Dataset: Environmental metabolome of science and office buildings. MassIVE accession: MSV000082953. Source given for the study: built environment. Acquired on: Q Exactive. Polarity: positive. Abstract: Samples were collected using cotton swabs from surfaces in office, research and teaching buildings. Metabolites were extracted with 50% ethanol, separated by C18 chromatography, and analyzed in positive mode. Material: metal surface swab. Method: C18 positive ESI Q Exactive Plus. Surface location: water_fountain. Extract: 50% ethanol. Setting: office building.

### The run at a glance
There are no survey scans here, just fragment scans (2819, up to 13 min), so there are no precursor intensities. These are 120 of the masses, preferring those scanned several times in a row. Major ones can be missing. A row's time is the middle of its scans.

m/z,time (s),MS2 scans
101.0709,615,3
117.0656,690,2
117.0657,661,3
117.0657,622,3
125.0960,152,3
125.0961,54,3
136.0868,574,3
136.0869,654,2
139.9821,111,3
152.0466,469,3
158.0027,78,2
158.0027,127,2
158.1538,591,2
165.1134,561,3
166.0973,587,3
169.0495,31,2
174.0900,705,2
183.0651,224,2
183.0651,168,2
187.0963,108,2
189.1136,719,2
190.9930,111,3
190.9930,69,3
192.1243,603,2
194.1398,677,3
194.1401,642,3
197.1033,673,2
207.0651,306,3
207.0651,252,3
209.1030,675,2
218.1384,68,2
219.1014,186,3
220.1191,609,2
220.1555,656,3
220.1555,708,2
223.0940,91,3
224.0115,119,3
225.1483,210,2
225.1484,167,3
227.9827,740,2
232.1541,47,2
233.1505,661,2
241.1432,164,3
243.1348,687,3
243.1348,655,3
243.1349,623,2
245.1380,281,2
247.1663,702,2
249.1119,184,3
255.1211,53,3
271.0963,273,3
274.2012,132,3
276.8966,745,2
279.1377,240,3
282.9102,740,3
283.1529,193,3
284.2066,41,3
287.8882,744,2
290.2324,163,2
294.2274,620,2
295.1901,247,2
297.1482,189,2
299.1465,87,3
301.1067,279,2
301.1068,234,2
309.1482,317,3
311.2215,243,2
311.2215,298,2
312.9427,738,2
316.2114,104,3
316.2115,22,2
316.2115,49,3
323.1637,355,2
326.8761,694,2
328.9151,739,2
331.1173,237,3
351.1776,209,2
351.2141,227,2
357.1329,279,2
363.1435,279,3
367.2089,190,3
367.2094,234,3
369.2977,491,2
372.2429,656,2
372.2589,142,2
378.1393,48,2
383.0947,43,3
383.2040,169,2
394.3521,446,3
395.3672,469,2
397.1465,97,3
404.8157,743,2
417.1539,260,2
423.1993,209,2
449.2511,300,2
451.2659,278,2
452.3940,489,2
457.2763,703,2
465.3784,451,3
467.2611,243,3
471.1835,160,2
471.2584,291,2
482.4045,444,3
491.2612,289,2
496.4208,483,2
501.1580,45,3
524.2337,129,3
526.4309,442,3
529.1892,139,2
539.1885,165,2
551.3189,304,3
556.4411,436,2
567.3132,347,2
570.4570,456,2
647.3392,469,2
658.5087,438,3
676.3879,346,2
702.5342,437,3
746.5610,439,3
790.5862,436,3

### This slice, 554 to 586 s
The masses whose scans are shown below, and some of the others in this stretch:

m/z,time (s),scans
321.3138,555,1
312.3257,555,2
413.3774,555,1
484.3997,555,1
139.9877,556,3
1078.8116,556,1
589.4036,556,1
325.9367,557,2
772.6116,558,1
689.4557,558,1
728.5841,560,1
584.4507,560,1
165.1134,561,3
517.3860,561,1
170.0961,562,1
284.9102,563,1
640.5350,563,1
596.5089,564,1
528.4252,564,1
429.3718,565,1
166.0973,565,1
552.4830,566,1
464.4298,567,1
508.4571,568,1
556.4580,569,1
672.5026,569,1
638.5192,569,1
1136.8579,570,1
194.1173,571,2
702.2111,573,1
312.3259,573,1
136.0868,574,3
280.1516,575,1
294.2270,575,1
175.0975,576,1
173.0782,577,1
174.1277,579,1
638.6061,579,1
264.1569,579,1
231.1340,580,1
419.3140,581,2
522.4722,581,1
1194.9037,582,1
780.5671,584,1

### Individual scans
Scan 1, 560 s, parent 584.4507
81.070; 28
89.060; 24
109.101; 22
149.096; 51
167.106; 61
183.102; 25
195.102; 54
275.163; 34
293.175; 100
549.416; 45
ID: Best ion formula, uncertain: C33H62NO7+.
Annotated peaks:
  m/z 549.416 C33H57O6+ (loss of H2O + NH3)
  m/z 293.175 C17H25O4+
  m/z 275.163 C17H23O3+
  m/z 195.102 C11H15O3+
  m/z 183.102 C10H15O3+
  m/z 167.106 C10H15O2+
  m/z 149.096 C10H13O+
  m/z 109.101 C8H13+
  m/z 81.070 C6H9+

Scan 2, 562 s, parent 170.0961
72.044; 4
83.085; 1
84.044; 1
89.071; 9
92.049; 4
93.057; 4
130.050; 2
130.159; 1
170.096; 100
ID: Ion formula C12H12N+; adduct and structure open. May be an in-source fragment.

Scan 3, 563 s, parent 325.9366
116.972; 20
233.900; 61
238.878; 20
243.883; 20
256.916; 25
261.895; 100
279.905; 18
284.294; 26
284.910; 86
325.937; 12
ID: Likely inorganic or metal-containing ion.

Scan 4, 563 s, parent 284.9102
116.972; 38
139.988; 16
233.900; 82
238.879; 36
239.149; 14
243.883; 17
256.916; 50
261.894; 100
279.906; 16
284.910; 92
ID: Likely inorganic or metal-containing ion.

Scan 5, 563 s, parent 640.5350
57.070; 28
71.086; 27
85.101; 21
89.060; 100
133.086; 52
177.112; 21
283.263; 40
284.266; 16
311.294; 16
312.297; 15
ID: Tentatively CCCCCCCCCCCCCCCCCCOCCOCCOCCOCCOCCOCCOCCOCCO or a related isomer (C34H70O9, [M+NH4]+). Likely class: Organooxygen compounds.
Annotated peaks:
  m/z 311.294 C20H39O2+
  m/z 283.263 C18H35O2+
  m/z 85.101 C6H13+
  m/z 71.086 C5H11+
  m/z 57.070 C4H9+

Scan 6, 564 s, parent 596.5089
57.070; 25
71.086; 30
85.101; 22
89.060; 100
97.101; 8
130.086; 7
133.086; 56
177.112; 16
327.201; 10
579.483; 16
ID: Tentatively CCCCCCCCCCCCCCCCCCOCCOCCOCCOCCOCCOCCOCCO or a related isomer (C32H66O8, [M+NH4]+). Likely class: Organooxygen compounds.
Annotated peaks:
  m/z 579.483 C32H67O8+ (loss of NH3)
  m/z 327.201 C14H31O8+
  m/z 97.101 C7H13+
  m/z 85.101 C6H13+
  m/z 71.086 C5H11+
  m/z 57.070 C4H9+

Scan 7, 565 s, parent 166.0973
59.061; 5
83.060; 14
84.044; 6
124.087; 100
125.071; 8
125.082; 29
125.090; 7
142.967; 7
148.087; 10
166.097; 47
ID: Likely formula C8H11N3O ([M+H]+, ion C8H12N3O+).
Annotated peaks:
  m/z 166.097 precursor
  m/z 148.087 C8H10N3+ (loss of H2O)
  m/z 125.071 C6H9N2O+ (loss of C2H3N)
  m/z 124.087 C6H10N3+ (loss of C2H2O)
  m/z 84.044 C4H6NO+ (loss of C4H6N2)
  m/z 83.060 C4H7N2+ (loss of C4H5NO)
  m/z 59.061 C2H7N2+ (loss of C6H5NO)
Structure candidates for C8H11N3O [M+H]+, most likely first:
  N-(2,5-dimethylpyrimidin-4-yl)acetamide, CC(=O)Nc1nc(C)ncc1C (in silico) (9%)
  CC(=O)Nc1cnc(C)nc1C (in silico) (4%)
  CC(=O)Nc1nc(C)cnc1C (in silico) (4%)
  not listed (83%)

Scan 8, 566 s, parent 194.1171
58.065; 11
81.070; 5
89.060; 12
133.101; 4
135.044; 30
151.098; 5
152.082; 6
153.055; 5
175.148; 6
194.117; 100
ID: Likely formula C11H15NO2 ([M+H]+, ion C11H16NO2+).
Annotated peaks:
  m/z 194.117 precursor
  m/z 152.082 C9H12O2+•
  m/z 135.044 C8H7O2+ (loss of C3H9N)
  m/z 133.101 C10H13+ (loss of CH3NO2)
  m/z 81.070 C6H9+ (loss of C5H7NO2)
  m/z 58.065 C3H8N+ (loss of C8H8O2)

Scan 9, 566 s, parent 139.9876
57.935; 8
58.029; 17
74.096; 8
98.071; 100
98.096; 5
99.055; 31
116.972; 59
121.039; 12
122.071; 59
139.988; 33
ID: No formula scored well. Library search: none.

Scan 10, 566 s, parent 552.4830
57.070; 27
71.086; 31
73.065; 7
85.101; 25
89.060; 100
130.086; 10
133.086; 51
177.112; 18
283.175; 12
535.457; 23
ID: Tentatively CCCCCCCCCCCCCCCCCCOCCOCCOCCOCCOCCOCCO or a related isomer (C30H62O7, [M+NH4]+).
Annotated peaks:
  m/z 535.457 C30H63O7+ (loss of NH3)
  m/z 283.175 C12H27O7+
  m/z 85.101 C6H13+
  m/z 73.065 C4H9O+
  m/z 71.086 C5H11+
  m/z 57.070 C4H9+

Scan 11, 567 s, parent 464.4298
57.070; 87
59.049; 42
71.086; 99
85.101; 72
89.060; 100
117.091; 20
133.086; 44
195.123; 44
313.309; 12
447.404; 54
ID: Tentatively 2-[2-[2-(2-octadecoxyethoxy)ethoxy]ethoxy]ethanol, CCCCCCCCCCCCCCCCCCOCCOCCOCCOCCO or a related isomer (C26H54O5, [M+NH4]+). Likely class: Organooxygen compounds.
Annotated peaks:
  m/z 447.404 C26H55O5+ (loss of NH3)
  m/z 195.123 C8H19O5+
  m/z 117.091 C6H13O2+
  m/z 85.101 C6H13+
  m/z 71.086 C5H11+
  m/z 59.049 C3H7O+
  m/z 57.070 C4H9+
Structure candidates for C26H54O5 [M+NH4]+, most likely first:
  2-[2-[2-(2-octadecoxyethoxy)ethoxy]ethoxy]ethanol, CCCCCCCCCCCCCCCCCCOCCOCCOCCOCCO (42%)
  not listed (58%)

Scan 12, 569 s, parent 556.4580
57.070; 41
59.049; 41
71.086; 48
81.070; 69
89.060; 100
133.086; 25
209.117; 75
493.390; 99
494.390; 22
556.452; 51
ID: By mass alone: 133.086 C6H13O3+, 89.060 C4H9O2+, 81.070 C6H9+, 71.086 C5H11+, 59.049 C3H7O+, 57.070 C4H9+. Commonly read as 133.086 (polyethylene glycol unit), 89.060 (polyethylene glycol unit), though other structures fit. No formula scored well. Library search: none.

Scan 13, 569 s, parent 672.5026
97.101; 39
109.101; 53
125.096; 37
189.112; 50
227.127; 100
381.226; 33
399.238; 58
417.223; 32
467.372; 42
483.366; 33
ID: Best ion formula, uncertain: C37H70NO9+.
Annotated peaks:
  m/z 483.366 C28H51O6+ (loss of C9H19NO3)
  m/z 467.372 C28H51O5+
  m/z 399.238 C21H35O7+
  m/z 227.127 C12H19O4+
  m/z 189.112 C9H17O4+
  m/z 125.096 C8H13O+
  m/z 109.101 C8H13+
  m/z 97.101 C7H13+

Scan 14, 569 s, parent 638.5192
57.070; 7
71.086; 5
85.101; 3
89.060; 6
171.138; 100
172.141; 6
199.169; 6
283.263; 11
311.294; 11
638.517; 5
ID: Best ion formula, uncertain: C34H72NO9+.
Annotated peaks:
  m/z 638.517 precursor
  m/z 311.294 C20H39O2+
  m/z 283.263 C18H35O2+
  m/z 199.169 C12H23O2+
  m/z 171.138 C10H19O2+
  m/z 71.086 C5H11+
  m/z 57.070 C4H9+

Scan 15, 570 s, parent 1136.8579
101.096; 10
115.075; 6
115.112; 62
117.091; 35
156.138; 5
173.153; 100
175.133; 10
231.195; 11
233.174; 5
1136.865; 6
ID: By mass alone: 173.153 C10H21O2+, 156.138 C9H18NO+, 117.091 C6H13O2+, 115.112 C7H15O+, 115.075 C6H11O2+, 101.096 C6H13O+. No formula scored well. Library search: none.

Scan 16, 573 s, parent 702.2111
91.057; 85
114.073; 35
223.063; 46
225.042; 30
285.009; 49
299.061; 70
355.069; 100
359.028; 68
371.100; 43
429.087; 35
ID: Likely siloxane background ion.

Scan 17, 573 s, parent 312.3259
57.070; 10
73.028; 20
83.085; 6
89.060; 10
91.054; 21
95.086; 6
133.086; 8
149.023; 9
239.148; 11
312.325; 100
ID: Ion formula C20H42NO+; adduct and structure open. May be an in-source fragment.

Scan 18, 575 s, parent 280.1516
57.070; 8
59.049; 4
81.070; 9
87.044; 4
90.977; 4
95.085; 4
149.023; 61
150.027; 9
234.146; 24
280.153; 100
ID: Best ion formula, uncertain: C13H23NNaO4+. This ion alone may not settle the call.

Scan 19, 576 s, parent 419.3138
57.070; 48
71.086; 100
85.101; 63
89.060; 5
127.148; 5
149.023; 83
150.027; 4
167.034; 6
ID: Likely formula C26H42O4 ([M+H]+, ion C26H43O4+).
Annotated peaks:
  m/z 167.034 C8H7O4+
  m/z 149.023 C8H5O3+
  m/z 127.148 C9H19+
  m/z 85.101 C6H13+
  m/z 71.086 C5H11+
  m/z 57.070 C4H9+

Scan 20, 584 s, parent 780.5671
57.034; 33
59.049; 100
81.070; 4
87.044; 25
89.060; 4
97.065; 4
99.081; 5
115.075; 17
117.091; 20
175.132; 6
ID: By mass alone: 117.091 C6H13O2+, 115.075 C6H11O2+, 87.044 C4H7O2+, 59.049 C3H7O+, 57.034 C3H5O+. No formula scored well. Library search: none.

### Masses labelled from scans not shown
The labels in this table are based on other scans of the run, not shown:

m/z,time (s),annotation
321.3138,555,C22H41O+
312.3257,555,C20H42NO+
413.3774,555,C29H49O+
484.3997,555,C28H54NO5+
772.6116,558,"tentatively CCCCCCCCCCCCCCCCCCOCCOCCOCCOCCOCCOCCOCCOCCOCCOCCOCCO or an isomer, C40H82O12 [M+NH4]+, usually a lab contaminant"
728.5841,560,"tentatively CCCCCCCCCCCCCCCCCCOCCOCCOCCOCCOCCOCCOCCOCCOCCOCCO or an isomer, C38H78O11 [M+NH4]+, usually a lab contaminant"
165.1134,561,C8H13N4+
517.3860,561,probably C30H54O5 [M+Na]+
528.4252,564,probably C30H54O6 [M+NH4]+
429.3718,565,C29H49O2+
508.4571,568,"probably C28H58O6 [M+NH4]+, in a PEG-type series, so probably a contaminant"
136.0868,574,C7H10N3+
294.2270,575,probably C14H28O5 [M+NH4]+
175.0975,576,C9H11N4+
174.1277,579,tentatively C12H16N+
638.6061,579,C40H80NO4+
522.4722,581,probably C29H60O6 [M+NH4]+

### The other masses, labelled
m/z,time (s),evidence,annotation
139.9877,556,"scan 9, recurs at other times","unknown (perhaps background, or a peak's tail)"
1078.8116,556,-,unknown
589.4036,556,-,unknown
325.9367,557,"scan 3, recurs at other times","probably an inorganic or metal-containing ion (perhaps background, or a peak's tail)"
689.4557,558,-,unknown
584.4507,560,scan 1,tentatively C33H62NO7+
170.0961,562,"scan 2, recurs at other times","probably C12H12N+ (perhaps background, or a peak's tail)"
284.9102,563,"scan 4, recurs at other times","probably an inorganic or metal-containing ion (perhaps background, or a peak's tail)"
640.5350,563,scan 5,"tentatively CCCCCCCCCCCCCCCCCCOCCOCCOCCOCCOCCOCCOCCOCCO or an isomer, C34H70O9 [M+NH4]+, usually a lab contaminant"
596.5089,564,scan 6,"tentatively CCCCCCCCCCCCCCCCCCOCCOCCOCCOCCOCCOCCOCCO or an isomer, C32H66O8 [M+NH4]+, usually a lab contaminant"
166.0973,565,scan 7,probably C8H11N3O [M+H]+
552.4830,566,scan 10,"tentatively CCCCCCCCCCCCCCCCCCOCCOCCOCCOCCOCCOCCO or an isomer, C30H62O7 [M+NH4]+, usually a lab contaminant"
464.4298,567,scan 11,"tentatively 2-[2-[2-(2-octadecoxyethoxy)ethoxy]ethoxy]ethanol or an isomer, C26H54O5 [M+NH4]+, usually a lab contaminant"
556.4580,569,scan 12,unknown
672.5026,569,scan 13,tentatively C37H70NO9+
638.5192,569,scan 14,tentatively C34H72NO9+
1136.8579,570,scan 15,unknown
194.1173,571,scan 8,probably C11H15NO2 [M+H]+
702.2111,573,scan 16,probably a siloxane background ion
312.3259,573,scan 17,probably C20H42NO+
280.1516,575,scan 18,tentatively C13H23NNaO4+
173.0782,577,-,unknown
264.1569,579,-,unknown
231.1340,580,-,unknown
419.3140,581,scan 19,probably C26H42O4 [M+H]+
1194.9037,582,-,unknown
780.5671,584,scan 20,unknown